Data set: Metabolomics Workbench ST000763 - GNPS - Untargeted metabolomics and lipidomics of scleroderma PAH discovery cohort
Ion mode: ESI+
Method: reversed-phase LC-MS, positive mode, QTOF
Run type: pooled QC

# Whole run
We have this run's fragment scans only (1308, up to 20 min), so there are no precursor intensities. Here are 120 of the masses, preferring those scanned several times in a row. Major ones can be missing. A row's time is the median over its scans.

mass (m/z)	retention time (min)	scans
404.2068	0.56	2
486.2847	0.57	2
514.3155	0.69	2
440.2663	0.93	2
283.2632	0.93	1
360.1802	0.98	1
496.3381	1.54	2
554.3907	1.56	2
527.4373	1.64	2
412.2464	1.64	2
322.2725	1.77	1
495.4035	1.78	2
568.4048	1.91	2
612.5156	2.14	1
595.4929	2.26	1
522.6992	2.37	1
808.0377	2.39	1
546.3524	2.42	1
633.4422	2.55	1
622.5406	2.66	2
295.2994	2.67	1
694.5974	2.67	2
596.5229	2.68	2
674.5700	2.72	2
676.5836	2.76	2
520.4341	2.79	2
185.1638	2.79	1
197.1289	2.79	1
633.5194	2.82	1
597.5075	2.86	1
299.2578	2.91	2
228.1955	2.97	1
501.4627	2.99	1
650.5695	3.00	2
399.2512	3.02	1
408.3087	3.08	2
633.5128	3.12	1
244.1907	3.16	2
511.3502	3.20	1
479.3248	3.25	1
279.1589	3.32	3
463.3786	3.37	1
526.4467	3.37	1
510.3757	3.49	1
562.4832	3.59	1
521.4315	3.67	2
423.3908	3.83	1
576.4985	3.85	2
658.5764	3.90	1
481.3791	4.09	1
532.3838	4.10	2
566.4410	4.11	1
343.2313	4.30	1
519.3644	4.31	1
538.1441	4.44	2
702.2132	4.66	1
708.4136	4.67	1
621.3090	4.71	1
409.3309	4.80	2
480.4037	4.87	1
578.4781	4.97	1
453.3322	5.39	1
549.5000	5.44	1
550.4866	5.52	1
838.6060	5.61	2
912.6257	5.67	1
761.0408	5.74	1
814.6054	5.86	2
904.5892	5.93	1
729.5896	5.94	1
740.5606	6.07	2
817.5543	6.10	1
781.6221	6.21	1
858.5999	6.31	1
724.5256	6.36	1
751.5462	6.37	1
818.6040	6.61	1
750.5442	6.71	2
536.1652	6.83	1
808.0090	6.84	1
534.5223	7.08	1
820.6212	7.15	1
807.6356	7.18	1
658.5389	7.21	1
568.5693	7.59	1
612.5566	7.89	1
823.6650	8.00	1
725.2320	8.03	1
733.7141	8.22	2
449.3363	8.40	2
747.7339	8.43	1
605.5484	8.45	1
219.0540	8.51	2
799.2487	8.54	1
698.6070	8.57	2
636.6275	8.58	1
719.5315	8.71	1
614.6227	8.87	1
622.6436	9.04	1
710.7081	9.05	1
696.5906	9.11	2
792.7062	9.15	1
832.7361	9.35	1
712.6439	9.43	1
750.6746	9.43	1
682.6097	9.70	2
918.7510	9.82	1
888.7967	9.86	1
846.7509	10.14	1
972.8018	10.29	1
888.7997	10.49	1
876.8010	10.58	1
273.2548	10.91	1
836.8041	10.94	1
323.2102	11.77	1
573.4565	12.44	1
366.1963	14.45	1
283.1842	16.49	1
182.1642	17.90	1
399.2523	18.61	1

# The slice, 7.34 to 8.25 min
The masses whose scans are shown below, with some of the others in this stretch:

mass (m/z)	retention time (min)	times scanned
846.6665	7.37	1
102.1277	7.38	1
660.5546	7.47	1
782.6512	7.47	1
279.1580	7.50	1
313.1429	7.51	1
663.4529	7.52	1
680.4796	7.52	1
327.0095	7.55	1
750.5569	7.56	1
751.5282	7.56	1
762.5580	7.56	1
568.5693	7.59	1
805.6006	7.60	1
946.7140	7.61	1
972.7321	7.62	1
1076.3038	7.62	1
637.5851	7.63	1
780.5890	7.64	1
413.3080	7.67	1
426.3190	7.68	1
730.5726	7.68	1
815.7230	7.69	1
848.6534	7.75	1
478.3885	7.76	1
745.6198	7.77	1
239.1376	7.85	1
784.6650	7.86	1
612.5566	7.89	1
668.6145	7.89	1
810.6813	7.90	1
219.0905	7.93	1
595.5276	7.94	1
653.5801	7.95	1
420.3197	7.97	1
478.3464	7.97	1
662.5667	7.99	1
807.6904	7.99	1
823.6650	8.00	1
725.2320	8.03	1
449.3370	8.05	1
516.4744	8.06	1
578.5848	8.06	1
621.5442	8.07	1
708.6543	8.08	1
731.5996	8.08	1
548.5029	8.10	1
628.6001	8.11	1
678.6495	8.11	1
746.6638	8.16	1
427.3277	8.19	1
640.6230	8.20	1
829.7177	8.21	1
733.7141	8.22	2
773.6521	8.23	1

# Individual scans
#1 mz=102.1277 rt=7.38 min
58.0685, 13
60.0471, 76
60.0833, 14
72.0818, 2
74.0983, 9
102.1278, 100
Best ion formula, uncertain: C6H16N+. Much of the strong signal is not assigned to this ion.

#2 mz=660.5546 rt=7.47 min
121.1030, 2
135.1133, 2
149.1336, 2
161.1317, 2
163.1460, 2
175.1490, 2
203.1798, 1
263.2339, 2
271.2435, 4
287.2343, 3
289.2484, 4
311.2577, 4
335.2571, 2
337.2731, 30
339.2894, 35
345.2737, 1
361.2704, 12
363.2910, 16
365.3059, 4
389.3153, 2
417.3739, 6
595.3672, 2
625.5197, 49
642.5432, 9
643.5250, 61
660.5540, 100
Ion formula C41H74NO5+; adduct and structure open. Class: Glycerolipids.
Peak formulas, by exact mass: 660.5540 C41H74NO5+ precursor | 642.5432 C41H72NO4+ (loss of H2O) | 625.5197 C41H69O4+ (loss of H2O + NH3) | 417.3739 C28H49O2+ | 365.3059 C23H41O3+ | 363.2910 C23H39O3+ | 339.2894 C21H39O3+ | 337.2731 C21H37O3+ | 311.2577 C19H35O3+ | 271.2435 C20H31+

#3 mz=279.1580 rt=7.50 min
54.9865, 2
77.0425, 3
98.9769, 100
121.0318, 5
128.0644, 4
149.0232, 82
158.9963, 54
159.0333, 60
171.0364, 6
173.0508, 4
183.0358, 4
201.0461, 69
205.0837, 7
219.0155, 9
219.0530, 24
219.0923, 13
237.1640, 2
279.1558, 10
Reads as calcium adduct ion (CaC10H27N2O4+).

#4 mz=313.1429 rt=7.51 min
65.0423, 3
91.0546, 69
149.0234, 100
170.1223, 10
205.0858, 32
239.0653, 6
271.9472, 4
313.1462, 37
[M+H]+ of C19H20O4; probably Benzyl butyl phthalate, CCCCOC(=O)c1ccccc1C(=O)OCc1ccccc1 or a near isomer. Class: Benzene and substituted derivatives.
Candidates for C19H20O4 [M+H]+, with the chance of each: Benzyl butyl phthalate, CCCCOC(=O)c1ccccc1C(=O)OCc1ccccc1 45% | not listed 55%
Peak formulas, by exact mass: 313.1462 C19H21O4+ precursor | 205.0858 C12H13O3+ (loss of C7H8O) | 149.0234 C8H5O3+ (loss of C11H16O) | 91.0546 C7H7+

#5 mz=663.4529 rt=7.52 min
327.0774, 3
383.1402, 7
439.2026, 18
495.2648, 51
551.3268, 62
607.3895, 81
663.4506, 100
Putatively Tris(2,4-di-tert-butylphenyl)phosphate (C42H63O4P, [M+H]+): CC(C)(C)c1ccc(OP(=O)(Oc2ccc(C(C)(C)C)cc2C(C)(C)C)Oc2ccc(C(C)(C)C)cc2C(C)(C)C)c(C(C)(C)C)c1 Stereochemistry is not determined. Belongs to Organic acids and derivatives > Organic phosphoric acids and derivatives.
Peak formulas, by exact mass: 663.4506 C42H64O4P+ precursor | 607.3895 C38H56O4P+ (loss of C4H8) | 551.3268 C34H48O4P+ (loss of C8H16) | 495.2648 C30H40O4P+ (loss of C12H24) | 439.2026 C26H32O4P+ | 383.1402 C22H24O4P+

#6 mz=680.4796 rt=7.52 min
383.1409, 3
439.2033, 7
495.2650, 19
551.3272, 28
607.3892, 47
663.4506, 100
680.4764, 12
Elutes with scan 5, and together they fit one molecule, C42H63O4P, as [M+H]+ there and [M+NH4]+ here. Likely Tris(2,4-di-tert-butylphenyl)phosphate, CC(C)(C)c1ccc(OP(=O)(Oc2ccc(C(C)(C)C)cc2C(C)(C)C)Oc2ccc(C(C)(C)C)cc2C(C)(C)C)c(C(C)(C)C)c1 (C42H63O4P, [M+NH4]+). Class: Organic phosphoric acids and derivatives.
Candidates for C42H63O4P [M+NH4]+, with the chance of each: Tris(2,4-di-tert-butylphenyl)phosphate, CC(C)(C)c1ccc(OP(=O)(Oc2ccc(C(C)(C)C)cc2C(C)(C)C)Oc2ccc(C(C)(C)C)cc2C(C)(C)C)c(C(C)(C)C)c1 73% | tris(3,5-ditert-butylphenyl) phosphate, CC(C)(C)c1cc(OP(=O)(Oc2cc(C(C)(C)C)cc(C(C)(C)C)c2)Oc2cc(C(C)(C)C)cc(C(C)(C)C)c2)cc(C(C)(C)C)c1 4% | not listed 23%
Peak formulas, by exact mass: 680.4764 C42H67NO4P+ precursor | 663.4506 C42H64O4P+ (loss of NH3) | 607.3892 C38H56O4P+ (loss of C4H11N) | 551.3272 C34H48O4P+ (loss of C8H19N) | 495.2650 C30H40O4P+ (loss of C12H27N) | 439.2033 C26H32O4P+

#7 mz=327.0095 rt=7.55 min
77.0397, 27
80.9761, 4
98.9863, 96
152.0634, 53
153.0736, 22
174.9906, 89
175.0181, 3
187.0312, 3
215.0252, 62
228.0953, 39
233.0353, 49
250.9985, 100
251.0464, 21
Best ion formula, uncertain: C9H19Cl3O4P+. This scan alone may not settle the call.

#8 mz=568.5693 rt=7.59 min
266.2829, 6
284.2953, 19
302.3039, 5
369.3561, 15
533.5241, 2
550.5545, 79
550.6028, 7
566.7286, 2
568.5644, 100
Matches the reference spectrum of Cer 36:0;O2: C36H73NO3, ion [M+H]+.
Peak formulas, by exact mass: 568.5644 C36H74NO3+ precursor | 550.5545 C36H72NO2+ (loss of H2O) | 302.3039 C18H40NO2+ | 284.2953 C18H38NO+

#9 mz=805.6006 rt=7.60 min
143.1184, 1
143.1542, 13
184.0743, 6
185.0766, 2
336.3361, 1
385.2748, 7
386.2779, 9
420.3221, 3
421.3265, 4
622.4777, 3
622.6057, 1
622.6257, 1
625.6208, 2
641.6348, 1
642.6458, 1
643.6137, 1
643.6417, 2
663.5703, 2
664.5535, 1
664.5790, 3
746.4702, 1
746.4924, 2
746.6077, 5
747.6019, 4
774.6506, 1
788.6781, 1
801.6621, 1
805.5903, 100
By mass alone: 143.1542 C8H19N2+, 143.1184 C7H15N2O+.

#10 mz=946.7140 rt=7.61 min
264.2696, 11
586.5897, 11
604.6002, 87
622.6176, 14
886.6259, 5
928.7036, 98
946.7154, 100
Ion formula C52H100NO13+; adduct and structure open.
Peak formulas, by exact mass: 946.7154 C52H100NO13+ precursor | 622.6176 C40H80NO3+ | 604.6002 C40H78NO2+ | 586.5897 C40H76NO+ | 264.2696 C18H34N+

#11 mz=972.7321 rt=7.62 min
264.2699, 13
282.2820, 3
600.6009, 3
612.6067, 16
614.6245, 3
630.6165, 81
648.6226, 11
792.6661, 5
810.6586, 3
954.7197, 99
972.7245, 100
Level 4: C54H101NO13 | [M+H]+.
Peak formulas, by exact mass: 972.7245 C54H102NO13+ precursor | 954.7197 C54H100NO12+ (loss of H2O) | 630.6165 C42H80NO2+ | 612.6067 C42H78NO+ | 264.2699 C18H34N+

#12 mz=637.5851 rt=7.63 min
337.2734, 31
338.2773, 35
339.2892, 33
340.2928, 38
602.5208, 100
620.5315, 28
Best ion formula, uncertain: C39H77N2O4+. Much of the strong signal is not assigned to this ion.

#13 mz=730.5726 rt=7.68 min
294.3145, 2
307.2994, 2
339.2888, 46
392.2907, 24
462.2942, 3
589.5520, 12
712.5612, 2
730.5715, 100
Tentatively the lipid PE O-36:2 (C41H80NO7P, [M+H]+).
Peak formulas, by exact mass: 730.5715 C41H81NO7P+ precursor | 712.5612 C41H79NO6P+ (loss of H2O) | 392.2907 C20H43NO4P+ | 339.2888 C21H39O3+ | 307.2994 C21H39O+

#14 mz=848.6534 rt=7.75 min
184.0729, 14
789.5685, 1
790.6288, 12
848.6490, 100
Best ion formula, uncertain: C50H91NO7P+.
Peak formulas, by exact mass: 848.6490 C50H91NO7P+ precursor | 790.6288 C48H87O6P+• | 184.0729 C5H15NO4P+

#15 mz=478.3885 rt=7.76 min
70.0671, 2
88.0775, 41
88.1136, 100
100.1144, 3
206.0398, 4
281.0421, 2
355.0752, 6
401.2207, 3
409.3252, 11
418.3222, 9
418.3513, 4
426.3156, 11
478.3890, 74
Best ion formula, uncertain: C29H52NO4+. This scan alone may not settle the call. Much of the strong signal is not assigned to this ion.

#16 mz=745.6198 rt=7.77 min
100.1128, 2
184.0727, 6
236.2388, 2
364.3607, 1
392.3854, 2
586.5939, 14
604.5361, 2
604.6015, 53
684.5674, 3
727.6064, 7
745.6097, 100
Ion formula C42H86N2O6P+; adduct and structure open. Class: Organic phosphoric acids and derivatives.
Peak formulas, by exact mass: 684.5674 C40H79NO5P+ (loss of C2H7NO) | 604.6015 C40H78NO2+ (loss of C2H8NO4P) | 586.5939 C40H76NO+ | 184.0727 C5H15NO4P+ | 100.1128 C6H14N+

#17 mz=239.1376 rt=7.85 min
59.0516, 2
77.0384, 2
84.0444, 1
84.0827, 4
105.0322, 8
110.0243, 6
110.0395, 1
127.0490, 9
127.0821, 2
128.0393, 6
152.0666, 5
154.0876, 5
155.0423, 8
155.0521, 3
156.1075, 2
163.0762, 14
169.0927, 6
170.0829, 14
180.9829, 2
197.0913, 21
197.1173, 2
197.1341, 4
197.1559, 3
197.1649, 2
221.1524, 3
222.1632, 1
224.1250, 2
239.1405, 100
Precursor loses C3H6 to 197.0913. By mass alone: 84.0444 C4H6NO+, 77.0384 C6H5+.

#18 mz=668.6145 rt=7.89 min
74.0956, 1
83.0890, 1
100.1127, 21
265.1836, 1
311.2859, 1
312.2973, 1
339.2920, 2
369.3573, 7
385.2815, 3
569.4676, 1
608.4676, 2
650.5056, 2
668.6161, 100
Best ion formula, uncertain: C41H82NO5+. This scan alone may not settle the call.
Peak formulas, by exact mass: 668.6161 C41H82NO5+ precursor | 339.2920 C24H37N+• | 100.1127 C6H14N+

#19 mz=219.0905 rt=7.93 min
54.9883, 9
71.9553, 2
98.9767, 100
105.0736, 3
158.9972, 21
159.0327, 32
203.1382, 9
Reads as metal adduct ion.

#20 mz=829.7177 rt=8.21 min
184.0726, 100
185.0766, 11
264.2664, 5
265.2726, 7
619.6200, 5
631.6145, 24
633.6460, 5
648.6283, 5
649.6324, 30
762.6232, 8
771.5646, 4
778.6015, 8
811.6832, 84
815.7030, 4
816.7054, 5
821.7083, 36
Fragments are those of a sphingomyelin. Mass fits SM 43:1;O2, C48H97N2O6P, as [M+H]+.
Peak formulas, by exact mass: 815.7030 C47H96N2O6P+ (loss of CH2) | 649.6324 C46H81O+ | 648.6283 C42H82NO3+ (loss of C6H16NO3P) | 619.6200 C45H79+ | 184.0726 C5H15NO4P+

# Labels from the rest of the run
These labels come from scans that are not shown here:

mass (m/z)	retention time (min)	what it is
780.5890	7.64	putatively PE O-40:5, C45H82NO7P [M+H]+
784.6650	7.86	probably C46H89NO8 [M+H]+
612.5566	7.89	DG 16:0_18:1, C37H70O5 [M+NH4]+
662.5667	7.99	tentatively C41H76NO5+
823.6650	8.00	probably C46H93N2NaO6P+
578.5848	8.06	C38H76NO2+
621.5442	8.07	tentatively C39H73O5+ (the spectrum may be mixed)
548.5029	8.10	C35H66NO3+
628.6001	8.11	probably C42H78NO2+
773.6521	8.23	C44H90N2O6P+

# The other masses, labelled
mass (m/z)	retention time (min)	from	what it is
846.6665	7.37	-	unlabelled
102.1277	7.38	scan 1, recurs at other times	tentatively C6H16N+ (the spectrum may be mixed) (perhaps background, or a peak's tail)
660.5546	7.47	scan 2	C41H74NO5+
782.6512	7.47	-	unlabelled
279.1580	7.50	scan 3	probably a calcium adduct ion
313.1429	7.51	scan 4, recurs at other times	likely Benzyl butyl phthalate or an isomer, C19H20O4 [M+H]+, usually a lab contaminant (perhaps background, or a peak's tail)
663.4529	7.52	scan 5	putatively Tris(2,4-di-tert-butylphenyl)phosphate, C42H63O4P [M+H]+, usually a lab contaminant
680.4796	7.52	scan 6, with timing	probably [M+NH4]+ of the molecule that gives 663.4529 (putatively Tris(2,4-di-tert-butylphenyl)phosphate), usually a lab contaminant
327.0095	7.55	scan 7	tentatively C9H19Cl3O4P+
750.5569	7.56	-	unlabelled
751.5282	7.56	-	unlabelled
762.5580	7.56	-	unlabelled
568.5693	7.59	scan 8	putatively Cer 36:0;O2, C36H73NO3 [M+H]+
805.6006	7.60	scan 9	unlabelled
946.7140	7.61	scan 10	C52H100NO13+
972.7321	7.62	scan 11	probably C54H101NO13 [M+H]+
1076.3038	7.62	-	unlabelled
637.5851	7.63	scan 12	tentatively C39H77N2O4+ (the spectrum may be mixed)
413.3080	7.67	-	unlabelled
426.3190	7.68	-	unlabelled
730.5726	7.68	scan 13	tentatively PE O-36:2, C41H80NO7P [M+H]+
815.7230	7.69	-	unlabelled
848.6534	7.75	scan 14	tentatively C50H91NO7P+
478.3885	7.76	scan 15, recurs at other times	tentatively C29H52NO4+ (the spectrum may be mixed) (perhaps background, or a peak's tail)
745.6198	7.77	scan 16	C42H86N2O6P+
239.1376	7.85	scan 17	unlabelled
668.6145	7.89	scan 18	tentatively C41H82NO5+
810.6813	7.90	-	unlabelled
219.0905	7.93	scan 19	probably a metal adduct ion
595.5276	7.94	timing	probably [M+H]+ of the molecule that gives 612.5566 (DG 16:0_18:1)
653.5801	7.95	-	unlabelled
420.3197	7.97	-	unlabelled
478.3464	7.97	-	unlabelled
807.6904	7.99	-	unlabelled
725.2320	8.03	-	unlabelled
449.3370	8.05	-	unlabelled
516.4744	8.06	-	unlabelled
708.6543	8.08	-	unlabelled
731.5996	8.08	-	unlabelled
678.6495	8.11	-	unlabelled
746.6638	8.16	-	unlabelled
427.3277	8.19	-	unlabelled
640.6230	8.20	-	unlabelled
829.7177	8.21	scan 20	SM 43:1;O2, C48H97N2O6P [M+H]+
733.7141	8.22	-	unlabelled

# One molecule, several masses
- At 7.52 min, 2 masses probably come from one molecule, putatively Tris(2,4-di-tert-butylphenyl)phosphate (C42H63O4P), usually a lab contaminant: 663.4529 [M+H]+ and 680.4796 [M+NH4]+.
- At 7.89 min, 2 masses probably come from one molecule, DG 16:0_18:1 (C37H70O5): 612.5566 [M+NH4]+ and 595.5276 [M+H]+.